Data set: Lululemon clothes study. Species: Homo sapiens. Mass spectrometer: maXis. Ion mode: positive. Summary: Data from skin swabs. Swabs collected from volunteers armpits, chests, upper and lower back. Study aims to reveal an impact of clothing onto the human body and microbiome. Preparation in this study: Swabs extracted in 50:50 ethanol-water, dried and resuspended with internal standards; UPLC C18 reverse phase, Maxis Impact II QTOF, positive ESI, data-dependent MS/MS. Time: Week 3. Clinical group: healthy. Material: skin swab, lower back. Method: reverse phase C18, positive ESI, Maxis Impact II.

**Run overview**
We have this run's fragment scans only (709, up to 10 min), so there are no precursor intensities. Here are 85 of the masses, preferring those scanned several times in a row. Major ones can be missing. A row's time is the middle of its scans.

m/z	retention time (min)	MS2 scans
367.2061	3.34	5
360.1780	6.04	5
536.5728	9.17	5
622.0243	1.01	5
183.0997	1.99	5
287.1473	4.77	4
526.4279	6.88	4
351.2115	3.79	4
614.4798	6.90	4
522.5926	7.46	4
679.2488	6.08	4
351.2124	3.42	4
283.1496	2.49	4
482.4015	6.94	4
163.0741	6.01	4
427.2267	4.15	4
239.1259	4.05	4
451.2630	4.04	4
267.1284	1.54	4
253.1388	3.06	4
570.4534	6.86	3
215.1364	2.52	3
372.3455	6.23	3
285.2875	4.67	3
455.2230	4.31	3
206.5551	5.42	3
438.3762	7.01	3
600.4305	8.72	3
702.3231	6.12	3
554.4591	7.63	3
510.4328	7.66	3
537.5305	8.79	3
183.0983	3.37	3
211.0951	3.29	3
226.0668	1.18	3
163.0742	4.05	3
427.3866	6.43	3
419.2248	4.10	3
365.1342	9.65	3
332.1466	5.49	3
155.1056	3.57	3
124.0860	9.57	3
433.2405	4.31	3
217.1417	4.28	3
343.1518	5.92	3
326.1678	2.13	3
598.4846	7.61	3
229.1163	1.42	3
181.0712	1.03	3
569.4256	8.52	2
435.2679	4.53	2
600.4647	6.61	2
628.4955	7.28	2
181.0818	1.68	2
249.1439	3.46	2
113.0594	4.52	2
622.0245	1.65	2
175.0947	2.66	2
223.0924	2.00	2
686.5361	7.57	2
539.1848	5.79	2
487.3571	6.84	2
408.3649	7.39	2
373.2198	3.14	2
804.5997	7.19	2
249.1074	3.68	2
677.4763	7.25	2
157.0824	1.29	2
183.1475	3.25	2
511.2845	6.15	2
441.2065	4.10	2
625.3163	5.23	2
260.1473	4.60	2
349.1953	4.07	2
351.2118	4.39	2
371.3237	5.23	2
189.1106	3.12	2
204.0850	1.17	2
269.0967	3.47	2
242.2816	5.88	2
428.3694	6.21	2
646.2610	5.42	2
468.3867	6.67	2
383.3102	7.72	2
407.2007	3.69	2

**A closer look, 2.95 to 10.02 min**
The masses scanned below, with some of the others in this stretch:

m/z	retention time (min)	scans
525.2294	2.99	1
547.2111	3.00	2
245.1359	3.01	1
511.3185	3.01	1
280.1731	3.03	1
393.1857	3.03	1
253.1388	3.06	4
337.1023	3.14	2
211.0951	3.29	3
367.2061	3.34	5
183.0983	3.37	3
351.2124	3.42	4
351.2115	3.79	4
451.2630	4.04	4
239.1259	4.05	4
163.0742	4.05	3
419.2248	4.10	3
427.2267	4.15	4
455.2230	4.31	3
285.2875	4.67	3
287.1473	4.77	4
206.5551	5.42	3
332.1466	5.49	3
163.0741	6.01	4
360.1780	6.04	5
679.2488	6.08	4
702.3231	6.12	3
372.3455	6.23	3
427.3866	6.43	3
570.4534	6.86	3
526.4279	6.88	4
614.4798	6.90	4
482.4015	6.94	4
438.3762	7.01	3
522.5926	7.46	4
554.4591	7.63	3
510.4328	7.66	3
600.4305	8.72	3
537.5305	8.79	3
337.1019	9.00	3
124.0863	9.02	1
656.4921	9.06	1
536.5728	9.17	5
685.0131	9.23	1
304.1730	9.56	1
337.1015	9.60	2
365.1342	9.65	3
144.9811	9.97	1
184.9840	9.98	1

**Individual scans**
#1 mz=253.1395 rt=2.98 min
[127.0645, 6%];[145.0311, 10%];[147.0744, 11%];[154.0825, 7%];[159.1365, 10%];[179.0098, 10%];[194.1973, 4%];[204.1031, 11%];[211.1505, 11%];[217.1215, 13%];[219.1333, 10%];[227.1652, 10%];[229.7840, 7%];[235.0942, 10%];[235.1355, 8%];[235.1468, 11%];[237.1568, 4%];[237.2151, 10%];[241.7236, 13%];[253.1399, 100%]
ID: Tentative composition C12H22NaO4+. A better scan would help confirm this.

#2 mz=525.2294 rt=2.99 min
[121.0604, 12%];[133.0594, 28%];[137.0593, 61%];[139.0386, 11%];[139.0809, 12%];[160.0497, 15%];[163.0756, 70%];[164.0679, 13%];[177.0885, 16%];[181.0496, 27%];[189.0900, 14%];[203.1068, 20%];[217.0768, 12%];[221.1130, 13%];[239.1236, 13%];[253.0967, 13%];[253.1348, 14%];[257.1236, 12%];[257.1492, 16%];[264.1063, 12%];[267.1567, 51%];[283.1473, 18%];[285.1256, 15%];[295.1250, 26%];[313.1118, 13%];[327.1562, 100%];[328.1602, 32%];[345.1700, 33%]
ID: Tentative composition C26H37O11+. A better scan would help confirm this. Estimated probability 0.68.
Possible structures for C26H36O11 [M+H]+ (probability):
  Secoisolariciresinol monoglucoside, COc1cc(CC(CO)C(COC2OC(CO)C(O)C(O)C2O)Cc2ccc(O)c(OC)c2)ccc1O (0.18)
  COc1cc(CC(CO)C(CO)Cc2ccc(OC3OC(CO)C(O)C(O)C3O)c(OC)c2)ccc1O (0.05)
  not listed (0.77)
Assigned peaks:
  345.1700 = C20H25O5+
  327.1562 = C20H23O4+
  313.1118 = C11H21O10+
  285.1256 = C21H17O+
  283.1473 = C22H19+
  267.1567 = C15H23O4+
  257.1236 = C9H21O8+
  203.1068 = C13H15O2+
  189.0900 = C12H13O2+
  181.0496 = C9H9O4+
  163.0756 = C10H11O2+
  139.0386 = C7H7O3+
  137.0593 = C8H9O2+

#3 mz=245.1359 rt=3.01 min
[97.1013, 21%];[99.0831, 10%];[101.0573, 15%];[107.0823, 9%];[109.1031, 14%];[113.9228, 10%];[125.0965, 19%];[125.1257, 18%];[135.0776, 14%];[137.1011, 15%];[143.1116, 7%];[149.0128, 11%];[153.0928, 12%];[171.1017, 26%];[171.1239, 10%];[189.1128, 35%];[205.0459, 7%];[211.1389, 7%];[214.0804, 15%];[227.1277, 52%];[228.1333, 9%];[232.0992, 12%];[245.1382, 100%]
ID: Likely formula C12H20O5 ([M+H]+, ion C12H21O5+). A better scan would help confirm this. Estimated probability 0.71.
Possible structures for C12H20O5 [M+H]+ (probability):
  [(4S,5R)-2-acetyloxy-4,5,6-trimethyloxan-3-yl] acetate, CC(=O)OC1OC(C)C(C)C(C)C1OC(C)=O (0.16)
  CCC1OC(OC(C)=O)C(OC(C)=O)C1(C)C (0.07)
  CC(=O)OC1OC(C(C)C)C(C)C1OC(C)=O (0.05)
  CC(=O)OC1C(C)OC(C)C(C)C1OC(C)=O (0.03)
  not listed (0.69)
Assigned peaks:
  245.1382 = C12H21O5+ (precursor)
  227.1277 = C12H19O4+ (loss of H2O)
  189.1128 = C9H17O4+ (loss of C3H4O)
  171.1017 = C9H15O3+ (loss of C3H6O2)
  153.0928 = C9H13O2+ (loss of C3H8O3)
  125.0965 = C8H13O+
  109.1031 = C8H13+
  97.1013 = C7H13+

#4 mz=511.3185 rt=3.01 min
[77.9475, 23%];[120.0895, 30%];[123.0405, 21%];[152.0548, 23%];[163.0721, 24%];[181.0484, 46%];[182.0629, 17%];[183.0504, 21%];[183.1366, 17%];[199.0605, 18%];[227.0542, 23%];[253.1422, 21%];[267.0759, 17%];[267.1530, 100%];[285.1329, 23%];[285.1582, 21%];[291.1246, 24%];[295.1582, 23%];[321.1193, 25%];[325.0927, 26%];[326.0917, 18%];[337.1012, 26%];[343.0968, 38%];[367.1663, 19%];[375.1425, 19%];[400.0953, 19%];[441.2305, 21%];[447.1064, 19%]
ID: Tentative composition C26H48NaO8+. A better scan would help confirm this. Much of the strong signal is not assigned to this ion.

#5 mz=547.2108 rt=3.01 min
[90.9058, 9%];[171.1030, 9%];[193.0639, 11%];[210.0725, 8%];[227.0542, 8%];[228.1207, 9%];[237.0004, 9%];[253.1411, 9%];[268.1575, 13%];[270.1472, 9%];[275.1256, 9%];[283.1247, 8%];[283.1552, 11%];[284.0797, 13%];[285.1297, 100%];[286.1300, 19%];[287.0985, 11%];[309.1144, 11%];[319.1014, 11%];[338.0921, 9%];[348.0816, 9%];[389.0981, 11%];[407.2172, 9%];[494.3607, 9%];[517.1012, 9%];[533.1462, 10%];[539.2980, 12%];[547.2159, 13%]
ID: Tentative composition C26H36NaO11+. Another ion of the same compound would help confirm this. Estimated probability 0.52.
Assigned peaks:
  547.2159 = C26H36NaO11+ (precursor)
  407.2172 = C24H32NaO4+
  309.1144 = C10H22NaO9+
  287.0985 = C9H19O10+
  283.1552 = C15H23O5+
  171.1030 = C9H15O3+

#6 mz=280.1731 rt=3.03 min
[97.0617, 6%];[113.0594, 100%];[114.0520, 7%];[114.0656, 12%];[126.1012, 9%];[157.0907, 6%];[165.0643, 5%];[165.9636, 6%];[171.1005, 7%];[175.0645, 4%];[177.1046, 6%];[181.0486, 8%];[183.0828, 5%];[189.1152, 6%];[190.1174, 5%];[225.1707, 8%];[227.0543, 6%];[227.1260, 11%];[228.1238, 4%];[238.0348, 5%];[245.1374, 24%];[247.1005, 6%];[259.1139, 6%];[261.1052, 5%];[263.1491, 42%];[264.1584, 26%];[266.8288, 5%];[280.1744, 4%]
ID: Tentative composition C12H26NO6+. A better scan would help confirm this. Estimated probability 0.74.
Assigned peaks:
  280.1744 = C12H26NO6+ (precursor)
  263.1491 = C12H23O6+ (loss of NH3)
  245.1374 = C12H21O5+ (loss of H2O + NH3)
  228.1238 = C11H18NO4+
  227.1260 = C12H19O4+ (loss of 2 H2O + NH3)
  171.1005 = C9H15O3+
  113.0594 = C6H9O2+

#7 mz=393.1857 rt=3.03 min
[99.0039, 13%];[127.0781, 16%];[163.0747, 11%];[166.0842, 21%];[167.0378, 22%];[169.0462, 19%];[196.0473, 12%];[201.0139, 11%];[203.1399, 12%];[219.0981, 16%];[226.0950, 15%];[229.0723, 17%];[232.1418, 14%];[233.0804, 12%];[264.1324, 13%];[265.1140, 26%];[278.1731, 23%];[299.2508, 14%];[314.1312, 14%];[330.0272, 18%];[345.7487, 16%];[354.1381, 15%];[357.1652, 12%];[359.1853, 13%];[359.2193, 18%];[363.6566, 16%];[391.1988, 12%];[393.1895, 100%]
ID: Tentative composition C19H30NaO7+. Another ion of the same compound would help confirm this.

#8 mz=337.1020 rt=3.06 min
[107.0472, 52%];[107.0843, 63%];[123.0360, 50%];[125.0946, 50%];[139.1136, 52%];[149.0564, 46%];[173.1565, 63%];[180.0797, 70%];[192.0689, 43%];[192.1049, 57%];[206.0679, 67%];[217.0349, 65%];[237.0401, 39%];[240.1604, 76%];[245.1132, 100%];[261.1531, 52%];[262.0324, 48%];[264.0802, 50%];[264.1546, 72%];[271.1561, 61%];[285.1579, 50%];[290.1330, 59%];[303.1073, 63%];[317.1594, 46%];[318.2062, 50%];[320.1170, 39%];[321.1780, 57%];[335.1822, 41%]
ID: Tentative composition C18H18NaO5+. Another ion of the same compound would help confirm this. Much of the strong signal is not assigned to this ion.

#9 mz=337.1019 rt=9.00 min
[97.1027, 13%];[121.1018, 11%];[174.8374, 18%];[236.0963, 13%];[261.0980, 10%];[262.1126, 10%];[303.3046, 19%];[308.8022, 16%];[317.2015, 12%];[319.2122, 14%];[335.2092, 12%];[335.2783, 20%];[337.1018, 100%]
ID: Tentative composition C18H18NaO5+. Another ion of the same compound would help confirm this.

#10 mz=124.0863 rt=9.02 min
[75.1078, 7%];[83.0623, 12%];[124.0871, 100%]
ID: The ion is C6H10N3+. Estimated probability 0.97. Class: Diazines. A better scan would help confirm this.
Assigned peaks:
  124.0871 = C6H10N3+ (precursor)
  83.0623 = C4H7N2+ (loss of C2H3N)

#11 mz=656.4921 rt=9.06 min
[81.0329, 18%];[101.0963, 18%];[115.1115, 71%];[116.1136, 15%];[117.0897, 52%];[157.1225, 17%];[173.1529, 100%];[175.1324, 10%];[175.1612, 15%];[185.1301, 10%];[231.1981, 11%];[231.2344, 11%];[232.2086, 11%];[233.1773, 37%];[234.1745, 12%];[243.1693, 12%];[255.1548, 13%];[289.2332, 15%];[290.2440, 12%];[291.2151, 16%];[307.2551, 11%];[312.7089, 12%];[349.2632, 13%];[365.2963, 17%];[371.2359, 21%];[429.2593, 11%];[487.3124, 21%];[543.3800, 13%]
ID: Tentative composition C33H70NO11+. A better scan would help confirm this. Estimated probability 0.80.
Assigned peaks:
  543.3800 = C26H55O11+
  487.3124 = C22H47O11+
  291.2151 = C15H31O5+
  232.2086 = C16H26N+
  231.2344 = C14H31O2+
  175.1324 = C9H19O3+
  173.1529 = C10H21O2+
  157.1225 = C9H17O2+
  117.0897 = C6H13O2+
  115.1115 = C7H15O+
  101.0963 = C6H13O+
  81.0329 = C5H5O+

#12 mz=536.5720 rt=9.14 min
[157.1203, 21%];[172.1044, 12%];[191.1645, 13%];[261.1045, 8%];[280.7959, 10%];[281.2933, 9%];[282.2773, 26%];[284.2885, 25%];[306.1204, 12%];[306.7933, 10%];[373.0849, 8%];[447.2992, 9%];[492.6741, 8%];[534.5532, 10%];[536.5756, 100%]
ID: Tentative composition C36H74NO+. A better scan would help confirm this.

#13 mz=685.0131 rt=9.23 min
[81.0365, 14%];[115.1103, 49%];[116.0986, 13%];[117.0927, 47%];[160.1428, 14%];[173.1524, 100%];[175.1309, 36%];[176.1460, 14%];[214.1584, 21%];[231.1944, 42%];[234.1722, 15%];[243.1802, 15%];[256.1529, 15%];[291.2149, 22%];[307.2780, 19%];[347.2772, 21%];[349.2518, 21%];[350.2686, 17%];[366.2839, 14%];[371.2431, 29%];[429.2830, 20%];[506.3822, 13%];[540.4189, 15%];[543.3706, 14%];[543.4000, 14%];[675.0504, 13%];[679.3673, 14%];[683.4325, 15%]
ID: Small ions: 160.1428 C7H18N3O+, 117.0927 C6H13O2+.

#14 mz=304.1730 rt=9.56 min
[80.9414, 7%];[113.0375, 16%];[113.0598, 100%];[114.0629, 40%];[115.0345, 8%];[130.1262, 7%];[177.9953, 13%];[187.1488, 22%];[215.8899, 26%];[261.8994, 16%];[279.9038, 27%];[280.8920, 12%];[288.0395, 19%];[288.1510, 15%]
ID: Tentative composition C14H26NO6+. A better scan would help confirm this. Much of the strong signal is not assigned to this ion.

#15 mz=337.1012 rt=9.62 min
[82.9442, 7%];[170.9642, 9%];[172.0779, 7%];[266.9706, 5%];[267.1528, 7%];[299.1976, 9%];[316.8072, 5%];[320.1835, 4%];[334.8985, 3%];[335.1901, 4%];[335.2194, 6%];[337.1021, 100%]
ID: Tentative composition C18H18NaO5+. Another ion of the same compound would help confirm this.

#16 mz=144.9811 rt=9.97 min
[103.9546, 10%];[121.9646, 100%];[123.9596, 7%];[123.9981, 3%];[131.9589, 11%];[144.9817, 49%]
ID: Likely inorganic or metal-containing ion. Estimated probability 0.80.

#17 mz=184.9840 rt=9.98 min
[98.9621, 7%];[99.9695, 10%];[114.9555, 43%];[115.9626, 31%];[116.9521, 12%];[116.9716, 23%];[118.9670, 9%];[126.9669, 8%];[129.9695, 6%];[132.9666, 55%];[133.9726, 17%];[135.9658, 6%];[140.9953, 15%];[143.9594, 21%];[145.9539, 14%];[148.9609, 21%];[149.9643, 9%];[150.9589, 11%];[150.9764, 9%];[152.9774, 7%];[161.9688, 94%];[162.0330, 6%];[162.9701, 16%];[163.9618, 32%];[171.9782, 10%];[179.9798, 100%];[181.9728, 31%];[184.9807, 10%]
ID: Likely inorganic or metal-containing ion. Estimated probability 0.80.

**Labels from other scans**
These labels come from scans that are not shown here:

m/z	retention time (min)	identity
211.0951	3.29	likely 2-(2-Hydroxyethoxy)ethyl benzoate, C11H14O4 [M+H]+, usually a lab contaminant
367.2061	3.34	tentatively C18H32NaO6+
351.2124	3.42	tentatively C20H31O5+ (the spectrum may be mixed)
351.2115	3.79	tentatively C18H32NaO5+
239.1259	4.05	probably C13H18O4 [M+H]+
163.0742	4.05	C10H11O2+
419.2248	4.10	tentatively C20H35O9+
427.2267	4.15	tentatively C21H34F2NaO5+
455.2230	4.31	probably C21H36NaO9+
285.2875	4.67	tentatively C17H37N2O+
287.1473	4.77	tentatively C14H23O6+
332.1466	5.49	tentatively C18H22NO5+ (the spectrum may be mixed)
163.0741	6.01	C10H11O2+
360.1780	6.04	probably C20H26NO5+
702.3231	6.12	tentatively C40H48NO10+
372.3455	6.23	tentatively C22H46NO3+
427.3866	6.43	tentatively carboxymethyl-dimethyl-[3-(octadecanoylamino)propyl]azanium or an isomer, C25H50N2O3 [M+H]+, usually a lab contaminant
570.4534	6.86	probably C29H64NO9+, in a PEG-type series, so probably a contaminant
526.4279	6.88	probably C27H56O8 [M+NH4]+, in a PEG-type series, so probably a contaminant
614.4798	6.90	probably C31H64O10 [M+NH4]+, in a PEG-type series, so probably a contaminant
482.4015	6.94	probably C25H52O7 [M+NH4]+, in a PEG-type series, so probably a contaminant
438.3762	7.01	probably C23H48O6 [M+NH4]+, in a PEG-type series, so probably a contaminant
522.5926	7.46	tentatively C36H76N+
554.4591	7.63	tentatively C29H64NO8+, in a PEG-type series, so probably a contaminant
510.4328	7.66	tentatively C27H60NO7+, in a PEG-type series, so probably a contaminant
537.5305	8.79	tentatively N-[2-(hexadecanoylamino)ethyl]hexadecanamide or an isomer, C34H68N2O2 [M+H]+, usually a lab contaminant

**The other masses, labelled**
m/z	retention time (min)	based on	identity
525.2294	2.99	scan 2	tentatively C26H37O11+
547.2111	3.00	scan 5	tentatively C26H36NaO11+
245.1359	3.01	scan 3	probably C12H20O5 [M+H]+
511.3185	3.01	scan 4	tentatively C26H48NaO8+ (the spectrum may be mixed)
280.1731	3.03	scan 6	tentatively C12H26NO6+
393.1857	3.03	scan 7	tentatively C19H30NaO7+
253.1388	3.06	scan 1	tentatively C12H22NaO4+
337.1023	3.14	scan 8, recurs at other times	tentatively C18H18NaO5+ (the spectrum may be mixed) (perhaps background, or a peak's tail)
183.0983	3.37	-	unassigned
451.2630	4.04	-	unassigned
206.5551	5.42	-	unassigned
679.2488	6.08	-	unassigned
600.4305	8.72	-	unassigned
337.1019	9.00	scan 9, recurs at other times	tentatively C18H18NaO5+ (perhaps background, or a peak's tail)
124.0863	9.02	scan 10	probably C6H10N3+
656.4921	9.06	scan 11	tentatively C33H70NO11+
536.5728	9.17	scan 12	tentatively C36H74NO+
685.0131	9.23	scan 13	unassigned
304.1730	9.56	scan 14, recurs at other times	tentatively C14H26NO6+ (the spectrum may be mixed) (perhaps background, or a peak's tail)
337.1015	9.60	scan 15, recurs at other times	tentatively C18H18NaO5+ (perhaps background, or a peak's tail)
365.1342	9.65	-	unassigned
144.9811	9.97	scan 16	probably an inorganic or metal-containing ion
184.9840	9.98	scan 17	probably an inorganic or metal-containing ion